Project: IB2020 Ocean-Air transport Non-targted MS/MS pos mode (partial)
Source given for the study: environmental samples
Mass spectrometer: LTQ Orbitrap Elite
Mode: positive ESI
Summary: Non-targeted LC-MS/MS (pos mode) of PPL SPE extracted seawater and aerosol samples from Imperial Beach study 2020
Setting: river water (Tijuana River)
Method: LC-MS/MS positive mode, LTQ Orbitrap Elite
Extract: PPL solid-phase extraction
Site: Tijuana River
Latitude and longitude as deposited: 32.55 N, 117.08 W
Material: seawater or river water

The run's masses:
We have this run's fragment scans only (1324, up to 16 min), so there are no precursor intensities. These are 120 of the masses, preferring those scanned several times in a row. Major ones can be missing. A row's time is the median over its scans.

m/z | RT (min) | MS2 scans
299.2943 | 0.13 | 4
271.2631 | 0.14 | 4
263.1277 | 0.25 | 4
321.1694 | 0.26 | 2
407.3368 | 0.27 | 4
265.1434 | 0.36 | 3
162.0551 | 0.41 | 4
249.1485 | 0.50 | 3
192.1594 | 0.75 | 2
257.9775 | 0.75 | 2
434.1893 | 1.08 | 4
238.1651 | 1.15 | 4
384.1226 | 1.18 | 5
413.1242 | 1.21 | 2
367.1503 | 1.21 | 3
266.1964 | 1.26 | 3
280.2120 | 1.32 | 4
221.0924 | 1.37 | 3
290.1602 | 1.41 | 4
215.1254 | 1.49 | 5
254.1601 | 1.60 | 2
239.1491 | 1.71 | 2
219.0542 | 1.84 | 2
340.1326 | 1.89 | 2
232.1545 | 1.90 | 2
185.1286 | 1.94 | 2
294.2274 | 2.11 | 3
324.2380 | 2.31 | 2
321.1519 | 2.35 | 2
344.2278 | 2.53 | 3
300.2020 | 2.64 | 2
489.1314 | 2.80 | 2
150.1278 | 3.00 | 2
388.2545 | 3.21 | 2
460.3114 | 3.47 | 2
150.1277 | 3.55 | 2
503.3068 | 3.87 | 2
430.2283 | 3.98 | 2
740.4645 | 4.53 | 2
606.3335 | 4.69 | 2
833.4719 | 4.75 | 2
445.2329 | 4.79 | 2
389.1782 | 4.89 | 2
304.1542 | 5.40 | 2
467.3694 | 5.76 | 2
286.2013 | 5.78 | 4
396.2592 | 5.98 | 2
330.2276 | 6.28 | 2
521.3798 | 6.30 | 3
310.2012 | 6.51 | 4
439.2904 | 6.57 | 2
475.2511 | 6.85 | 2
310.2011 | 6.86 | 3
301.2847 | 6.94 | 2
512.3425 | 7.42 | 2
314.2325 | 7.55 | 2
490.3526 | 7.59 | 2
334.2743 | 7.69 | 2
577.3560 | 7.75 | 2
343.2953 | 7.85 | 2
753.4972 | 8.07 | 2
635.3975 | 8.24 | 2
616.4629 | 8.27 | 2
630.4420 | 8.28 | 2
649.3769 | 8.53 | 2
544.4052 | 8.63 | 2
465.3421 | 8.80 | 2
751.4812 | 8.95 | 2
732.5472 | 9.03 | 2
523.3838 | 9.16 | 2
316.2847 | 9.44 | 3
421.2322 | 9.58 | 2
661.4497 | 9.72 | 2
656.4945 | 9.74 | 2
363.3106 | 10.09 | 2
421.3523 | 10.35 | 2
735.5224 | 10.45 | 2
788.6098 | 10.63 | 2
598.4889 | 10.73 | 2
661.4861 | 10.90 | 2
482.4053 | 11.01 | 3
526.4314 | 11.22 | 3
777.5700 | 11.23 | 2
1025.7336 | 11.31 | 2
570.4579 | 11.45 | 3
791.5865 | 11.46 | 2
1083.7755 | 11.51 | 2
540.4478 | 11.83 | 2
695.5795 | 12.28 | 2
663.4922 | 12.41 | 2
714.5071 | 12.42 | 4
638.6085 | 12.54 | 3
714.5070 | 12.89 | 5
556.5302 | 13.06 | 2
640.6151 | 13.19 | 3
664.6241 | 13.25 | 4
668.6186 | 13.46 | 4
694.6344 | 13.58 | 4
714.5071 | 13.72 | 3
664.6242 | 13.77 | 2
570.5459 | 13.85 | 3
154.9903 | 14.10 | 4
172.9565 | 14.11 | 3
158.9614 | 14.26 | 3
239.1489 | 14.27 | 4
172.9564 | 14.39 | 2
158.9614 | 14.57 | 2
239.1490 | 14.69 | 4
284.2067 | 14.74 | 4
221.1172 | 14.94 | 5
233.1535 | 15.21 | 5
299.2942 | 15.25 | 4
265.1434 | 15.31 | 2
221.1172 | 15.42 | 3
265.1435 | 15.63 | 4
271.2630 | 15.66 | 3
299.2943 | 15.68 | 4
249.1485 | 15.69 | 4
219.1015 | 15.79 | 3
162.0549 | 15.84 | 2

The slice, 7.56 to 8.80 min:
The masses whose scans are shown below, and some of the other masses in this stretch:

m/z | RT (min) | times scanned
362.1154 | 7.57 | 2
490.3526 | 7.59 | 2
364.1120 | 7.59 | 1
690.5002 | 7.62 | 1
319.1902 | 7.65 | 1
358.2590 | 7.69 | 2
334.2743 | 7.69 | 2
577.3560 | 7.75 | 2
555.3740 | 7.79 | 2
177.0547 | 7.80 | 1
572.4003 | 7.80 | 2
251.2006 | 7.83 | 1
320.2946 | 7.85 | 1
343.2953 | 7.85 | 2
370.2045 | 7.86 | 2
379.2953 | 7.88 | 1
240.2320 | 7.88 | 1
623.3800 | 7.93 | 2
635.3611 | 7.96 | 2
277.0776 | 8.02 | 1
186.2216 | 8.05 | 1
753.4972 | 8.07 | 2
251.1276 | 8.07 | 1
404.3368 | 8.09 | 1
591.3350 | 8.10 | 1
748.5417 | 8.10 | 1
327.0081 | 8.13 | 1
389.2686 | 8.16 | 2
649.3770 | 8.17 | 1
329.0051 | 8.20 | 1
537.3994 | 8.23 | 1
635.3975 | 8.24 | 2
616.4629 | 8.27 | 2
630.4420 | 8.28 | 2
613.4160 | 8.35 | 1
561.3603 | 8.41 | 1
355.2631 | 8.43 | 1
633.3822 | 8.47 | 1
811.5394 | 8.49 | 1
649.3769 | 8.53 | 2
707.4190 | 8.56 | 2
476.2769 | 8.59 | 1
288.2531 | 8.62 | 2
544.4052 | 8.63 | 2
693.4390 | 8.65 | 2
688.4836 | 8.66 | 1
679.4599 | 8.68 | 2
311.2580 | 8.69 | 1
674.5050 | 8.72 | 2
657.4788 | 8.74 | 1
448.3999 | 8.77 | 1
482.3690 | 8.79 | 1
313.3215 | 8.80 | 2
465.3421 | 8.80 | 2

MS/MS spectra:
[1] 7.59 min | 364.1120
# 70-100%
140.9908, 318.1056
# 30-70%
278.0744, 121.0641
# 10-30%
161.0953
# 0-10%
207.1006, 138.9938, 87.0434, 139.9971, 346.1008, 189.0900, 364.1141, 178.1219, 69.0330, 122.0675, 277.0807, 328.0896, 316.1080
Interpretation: Best ion formula, uncertain: C19H21ClNO4+. What was isolated is the M+2 isotope of that ion.

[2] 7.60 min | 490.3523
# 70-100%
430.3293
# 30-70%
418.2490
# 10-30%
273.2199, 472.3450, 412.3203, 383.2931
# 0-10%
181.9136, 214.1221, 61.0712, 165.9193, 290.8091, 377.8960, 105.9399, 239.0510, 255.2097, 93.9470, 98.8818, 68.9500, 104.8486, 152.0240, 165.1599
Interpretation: Composition C29H48NO5+; not identified further. Confidence 0.93. Class: Steroids and steroid derivatives. A better scan would help confirm this.

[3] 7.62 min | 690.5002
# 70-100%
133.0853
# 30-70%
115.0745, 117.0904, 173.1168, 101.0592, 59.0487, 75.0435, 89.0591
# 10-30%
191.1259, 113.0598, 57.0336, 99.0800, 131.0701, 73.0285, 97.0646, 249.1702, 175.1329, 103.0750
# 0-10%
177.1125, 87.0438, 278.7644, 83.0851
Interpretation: Assigned product ions: 133.0853 C6H13O3+, 117.0904 C6H13O2+, 115.0745 C6H11O2+. Ion C33H72NO13+, likely [M+NH4]+ of C33H68O13; structure open. Confidence 0.89.

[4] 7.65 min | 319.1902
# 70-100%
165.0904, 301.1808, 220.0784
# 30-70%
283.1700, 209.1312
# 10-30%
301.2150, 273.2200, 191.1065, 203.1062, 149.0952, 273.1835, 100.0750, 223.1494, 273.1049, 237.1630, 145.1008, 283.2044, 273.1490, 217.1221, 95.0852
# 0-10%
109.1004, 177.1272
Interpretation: Fragments: 273.1835 C18H25O2+, 209.1312 C16H17+, 203.1062 C13H15O2+, 191.1065 C12H15O2+, 165.0904 C10H13O2+, 149.0952 C10H13O+. Composition C19H27O4+; not identified further.

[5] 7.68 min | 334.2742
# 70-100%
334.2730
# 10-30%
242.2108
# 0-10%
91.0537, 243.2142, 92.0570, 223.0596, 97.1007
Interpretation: Fragments: 242.2108 C14H28NO2+, 91.0537 C7H7+. Ion C21H36NO2+, likely [M]+ of C21H36NO2; structure open. Confidence 0.94.
Candidates for C21H36NO2 [M]+, with the chance of each: C[N+](C)(CCCCCCCCCCCC(=O)O)Cc1ccccc1 (in silico), p=15%; benzyl-(2-decoxy-2-oxoethyl)-dimethylazanium, CCCCCCCCCCOC(=O)C[N+](C)(C)Cc1ccccc1, p=5%; something else, p=80%

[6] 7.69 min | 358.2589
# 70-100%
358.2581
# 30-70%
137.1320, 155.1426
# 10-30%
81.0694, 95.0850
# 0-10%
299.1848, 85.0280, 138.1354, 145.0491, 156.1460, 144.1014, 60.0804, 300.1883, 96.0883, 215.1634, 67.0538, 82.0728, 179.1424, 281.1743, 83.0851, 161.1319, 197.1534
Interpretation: Peaks explained: 155.1426 C10H19O+, 137.1320 C10H17+. Composition C19H36NO5+; not identified further. Confidence 0.99.

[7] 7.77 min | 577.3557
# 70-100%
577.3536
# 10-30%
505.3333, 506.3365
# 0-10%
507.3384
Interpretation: Ion C27H54NaO11+, likely [M+Na]+ of C27H54O11; structure open. Another ion of the same compound would help confirm this. Confidence 0.89.

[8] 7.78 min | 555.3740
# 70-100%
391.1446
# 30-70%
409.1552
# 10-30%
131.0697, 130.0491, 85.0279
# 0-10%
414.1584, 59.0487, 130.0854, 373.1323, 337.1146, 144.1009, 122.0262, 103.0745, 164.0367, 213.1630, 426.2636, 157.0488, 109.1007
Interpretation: Comes out with scan 7, and the two masses fit one molecule, C27H54O11, as [M+Na]+ there and [M+H]+ here. So this ion is probably C27H55O11+.

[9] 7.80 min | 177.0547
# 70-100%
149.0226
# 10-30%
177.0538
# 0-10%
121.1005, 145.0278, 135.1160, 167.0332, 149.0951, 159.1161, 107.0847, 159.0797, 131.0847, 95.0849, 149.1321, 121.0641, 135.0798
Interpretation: Composition C10H9O3+; not identified further. Confidence 0.96.
Candidates for C10H10O4 [M+H-H2O]+, with the chance of each: Monoethyl phthalate, CCOC(=O)c1ccccc1C(=O)O, p=19%; something else, p=81%

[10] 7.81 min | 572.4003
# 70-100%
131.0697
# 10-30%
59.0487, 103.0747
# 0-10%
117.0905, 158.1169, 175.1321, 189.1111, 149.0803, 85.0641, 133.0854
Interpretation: Elutes with scan 7, and together they fit one molecule, C27H54O11, as [M+Na]+ there and [M+NH4]+ here. That would make the ion C27H58NO11+.
Candidates for C27H54O11 [M+NH4]+, with the chance of each: CC(O)COC(C)COC(C)COC(C)COC(C)COC(C)COC(C)COC(C)COC(C)C(=O)O (in silico), p=10%; CC(O)COC(C)COC(C)COC(C)C(=O)OC(C)COC(C)COC(C)COC(C)COC(C)CO, p=8%; CC(O)COC(C)COC(C)COC(C)COC(C)COC(C)COC(C)COC(C)COCCC(=O)O, p=7%; something else, p=75%

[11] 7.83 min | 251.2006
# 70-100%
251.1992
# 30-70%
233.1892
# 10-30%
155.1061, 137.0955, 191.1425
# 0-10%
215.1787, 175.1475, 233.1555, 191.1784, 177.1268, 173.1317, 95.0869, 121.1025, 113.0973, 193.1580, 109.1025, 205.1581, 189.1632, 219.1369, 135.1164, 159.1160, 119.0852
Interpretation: Peaks explained: 233.1892 C16H25O+, 155.1061 C9H15O2+, 137.0955 C9H13O+. Ion C16H27O2+, likely [M+H]+ of C16H26O2; structure open. Confidence 0.76.

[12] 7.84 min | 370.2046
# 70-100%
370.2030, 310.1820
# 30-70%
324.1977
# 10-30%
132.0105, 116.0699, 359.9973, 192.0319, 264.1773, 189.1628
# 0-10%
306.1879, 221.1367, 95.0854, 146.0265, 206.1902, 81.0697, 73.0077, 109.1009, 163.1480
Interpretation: Peaks explained: 324.1977 C18H30NO2S+, 310.1820 C17H28NO2S+, 132.0105 C4H6NO2S+. Ion C19H32NO4S+, likely [M+H]+ of C19H31NO4S; structure open. Confidence 0.83.

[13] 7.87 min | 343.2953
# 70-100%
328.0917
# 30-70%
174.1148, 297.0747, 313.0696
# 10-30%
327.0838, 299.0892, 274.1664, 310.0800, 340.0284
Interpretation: Composition C19H39N2O3+; not identified further. A better scan would help confirm this.

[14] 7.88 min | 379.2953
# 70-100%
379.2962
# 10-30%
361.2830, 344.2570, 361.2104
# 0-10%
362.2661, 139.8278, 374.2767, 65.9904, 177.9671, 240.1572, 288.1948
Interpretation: Fragment formulas: 361.2830 C22H37N2O2+, 344.2570 C22H34NO2+. Best ion formula, uncertain: C22H39N2O3+.

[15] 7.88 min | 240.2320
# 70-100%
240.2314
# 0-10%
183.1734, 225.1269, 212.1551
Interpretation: Best ion formula, uncertain: C15H30NO+.

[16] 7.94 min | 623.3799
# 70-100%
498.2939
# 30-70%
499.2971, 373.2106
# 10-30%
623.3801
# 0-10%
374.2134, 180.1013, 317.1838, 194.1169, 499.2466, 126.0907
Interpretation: Fragments: 498.2939 C28H40N3O5+, 373.2106 C21H29N2O4+. Best ion formula, uncertain: C35H51N4O6+. Confidence 0.57.

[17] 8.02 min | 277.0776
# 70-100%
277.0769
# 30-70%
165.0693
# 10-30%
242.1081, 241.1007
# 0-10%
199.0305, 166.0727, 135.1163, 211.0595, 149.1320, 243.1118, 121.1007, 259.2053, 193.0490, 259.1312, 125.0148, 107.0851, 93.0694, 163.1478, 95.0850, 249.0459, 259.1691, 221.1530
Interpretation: Peaks explained: 241.1007 C19H13+, 199.0305 C13H8Cl+, 165.0693 C13H9+. Composition C19H14Cl+; not identified further. Confidence 0.97.

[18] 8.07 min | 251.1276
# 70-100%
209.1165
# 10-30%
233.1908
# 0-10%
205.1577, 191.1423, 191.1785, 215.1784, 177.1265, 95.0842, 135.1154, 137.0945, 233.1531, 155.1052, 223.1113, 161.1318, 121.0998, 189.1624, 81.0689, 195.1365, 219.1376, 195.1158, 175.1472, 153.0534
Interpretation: Ion C14H19O4+, likely [M+H]+ of C14H18O4; structure open. Confidence 0.79.

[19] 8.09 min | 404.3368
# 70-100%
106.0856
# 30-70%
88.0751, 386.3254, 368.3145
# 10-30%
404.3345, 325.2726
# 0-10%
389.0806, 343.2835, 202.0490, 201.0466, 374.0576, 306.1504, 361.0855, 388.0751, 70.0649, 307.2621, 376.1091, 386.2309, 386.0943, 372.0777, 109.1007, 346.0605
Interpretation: Ion C22H46NO5+, likely [M+H]+ of C22H45NO5; structure open. Confidence 0.97.
Candidates for C22H45NO5 [M+H]+, with the chance of each: CCCCCCCCC(O)C(O)CCCCCCCC(=O)N(CCO)CCO (in silico), p=15%; something else, p=85%

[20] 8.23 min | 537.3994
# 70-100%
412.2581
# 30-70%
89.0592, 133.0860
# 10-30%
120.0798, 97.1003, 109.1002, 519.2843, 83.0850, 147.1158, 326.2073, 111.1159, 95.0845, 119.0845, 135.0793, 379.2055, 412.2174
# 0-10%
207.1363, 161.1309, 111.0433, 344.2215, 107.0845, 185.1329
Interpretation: Fragments with one fitting formula: 120.0798 C8H10N+, 109.1002 C8H13+, 97.1003 C7H13+, 89.0592 C4H9O2+, 83.0850 C6H11+. Often a marker: 120.0798 (phenylalanine immonium), 89.0592 (polyethylene glycol unit); isomers are possible.

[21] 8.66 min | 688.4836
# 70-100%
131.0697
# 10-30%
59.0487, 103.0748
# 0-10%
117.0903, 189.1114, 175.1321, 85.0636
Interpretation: Assigned ions: 131.0697 C6H11O3+, 103.0748 C5H11O2+, 59.0487 C3H7O+. Ion C33H70NO13+, likely [M+NH4]+ of C33H66O13; structure open. Confidence 0.95. Class: Organooxygen compounds.
Candidates for C33H66O13 [M+NH4]+, with the chance of each: CC(O)COC(C)COC(C)COC(C)COC(C)COC(C)COC(C)COC(C)COC(C)COC(C)COC(C)C(=O)O (in silico), p=10%; CC(O)COC(C)COC(C)COC(C)COC(C)COC(C)COC(C)COC(C)COC(C)COC(C)COCCC(=O)O, p=8%; something else, p=82%

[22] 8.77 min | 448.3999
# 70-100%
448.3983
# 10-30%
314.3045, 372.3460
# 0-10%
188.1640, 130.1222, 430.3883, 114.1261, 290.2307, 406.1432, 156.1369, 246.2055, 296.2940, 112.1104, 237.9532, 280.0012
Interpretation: Fragments: 372.3460 C22H46NO3+, 314.3045 C19H40NO2+, 188.1640 C10H22NO2+, 130.1222 C7H16NO+. Ion C25H54NO5+; neutral C25H53NO5, RDBE 0; structure open.

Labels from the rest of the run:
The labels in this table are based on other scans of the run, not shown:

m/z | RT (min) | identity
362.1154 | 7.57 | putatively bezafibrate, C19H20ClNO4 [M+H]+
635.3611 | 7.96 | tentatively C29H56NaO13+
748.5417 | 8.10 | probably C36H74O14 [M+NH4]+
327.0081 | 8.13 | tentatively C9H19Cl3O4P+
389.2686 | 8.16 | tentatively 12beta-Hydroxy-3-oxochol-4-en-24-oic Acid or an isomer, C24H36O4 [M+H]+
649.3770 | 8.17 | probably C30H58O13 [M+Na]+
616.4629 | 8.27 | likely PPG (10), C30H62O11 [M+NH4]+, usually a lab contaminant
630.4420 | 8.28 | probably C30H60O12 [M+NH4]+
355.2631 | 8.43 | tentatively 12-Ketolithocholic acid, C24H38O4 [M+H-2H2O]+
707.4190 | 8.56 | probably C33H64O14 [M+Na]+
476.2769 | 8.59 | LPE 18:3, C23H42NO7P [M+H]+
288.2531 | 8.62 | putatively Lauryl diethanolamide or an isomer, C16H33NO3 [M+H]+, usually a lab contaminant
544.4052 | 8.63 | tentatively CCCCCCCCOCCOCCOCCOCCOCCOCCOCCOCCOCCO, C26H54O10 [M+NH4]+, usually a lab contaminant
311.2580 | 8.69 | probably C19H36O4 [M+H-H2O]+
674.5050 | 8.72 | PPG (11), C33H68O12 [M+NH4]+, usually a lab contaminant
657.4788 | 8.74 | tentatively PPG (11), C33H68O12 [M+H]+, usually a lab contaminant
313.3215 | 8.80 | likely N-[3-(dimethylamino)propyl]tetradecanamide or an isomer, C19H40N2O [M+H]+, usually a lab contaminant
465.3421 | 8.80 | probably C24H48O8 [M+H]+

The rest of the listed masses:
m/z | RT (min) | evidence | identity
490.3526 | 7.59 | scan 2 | probably C29H48NO5+
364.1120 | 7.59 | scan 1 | perhaps an isotope peak of C19H21ClNO4+
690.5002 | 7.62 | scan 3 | probably C33H68O13 [M+NH4]+
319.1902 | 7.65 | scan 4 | probably C19H27O4+
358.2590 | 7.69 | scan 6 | C19H36NO5+
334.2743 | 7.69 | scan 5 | probably C21H36NO2 [M]+
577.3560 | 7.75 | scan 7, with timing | probably [M+Na]+ of the molecule that gives 572.4003 (C27H54O11)
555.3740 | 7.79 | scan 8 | tentatively C27H55O11+ (the spectrum may be mixed)
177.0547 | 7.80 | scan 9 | C10H9O3+
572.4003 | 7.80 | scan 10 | probably C27H54O11 [M+NH4]+
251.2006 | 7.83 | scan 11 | probably C16H26O2 [M+H]+
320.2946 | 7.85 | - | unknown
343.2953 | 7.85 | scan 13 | probably C19H39N2O3+
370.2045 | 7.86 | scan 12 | probably C19H31NO4S [M+H]+
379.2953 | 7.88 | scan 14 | tentatively C22H39N2O3+
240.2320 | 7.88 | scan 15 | tentatively C15H30NO+
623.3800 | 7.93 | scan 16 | tentatively C35H51N4O6+
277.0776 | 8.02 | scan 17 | C19H14Cl+
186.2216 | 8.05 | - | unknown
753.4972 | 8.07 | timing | probably [M+Na]+ of the molecule that gives 748.5417 (C36H74O14)
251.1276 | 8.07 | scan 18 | probably C14H18O4 [M+H]+
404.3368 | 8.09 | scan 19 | probably C22H45NO5 [M+H]+
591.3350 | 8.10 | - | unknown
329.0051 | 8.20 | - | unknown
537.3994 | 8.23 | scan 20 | unknown
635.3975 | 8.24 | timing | probably [M+Na]+ of the molecule that gives 630.4420 (C30H60O12)
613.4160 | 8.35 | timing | probably [M+H]+ of the molecule that gives 630.4420 (C30H60O12)
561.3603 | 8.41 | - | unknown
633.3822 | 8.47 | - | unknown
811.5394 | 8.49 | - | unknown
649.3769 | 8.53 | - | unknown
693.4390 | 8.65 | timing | probably [M+Na]+ of the molecule that gives 688.4836 (C33H66O13)
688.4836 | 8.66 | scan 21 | probably C33H66O13 [M+NH4]+
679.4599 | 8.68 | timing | probably [M+Na]+ of the molecule that gives 674.5050 (PPG (11)), usually a lab contaminant
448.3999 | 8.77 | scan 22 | C25H54NO5+
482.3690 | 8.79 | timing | probably [M+NH4]+ of the molecule that gives 465.3421 (C24H48O8)

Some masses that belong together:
- At 7.80 min, 2 masses probably come from one molecule, C27H54O11: 572.4003 [M+NH4]+ and 577.3560 [M+Na]+.
- At 8.10 min, 2 masses probably come from one molecule, C36H74O14: 748.5417 [M+NH4]+ and 753.4972 [M+Na]+.
- At 8.28 min, 3 masses probably come from one molecule, C30H60O12: 630.4420 [M+NH4]+, 613.4160 [M+H]+ and 635.3975 [M+Na]+.
- At 8.66 min, 2 masses probably come from one molecule, C33H66O13: 688.4836 [M+NH4]+ and 693.4390 [M+Na]+.
- At 8.72 min, 2 masses probably come from one molecule, PPG (11) (C33H68O12), usually a lab contaminant: 674.5050 [M+NH4]+ and 679.4599 [M+Na]+.
- At 8.80 min, 2 masses probably come from one molecule, C24H48O8: 465.3421 [M+H]+ and 482.3690 [M+NH4]+.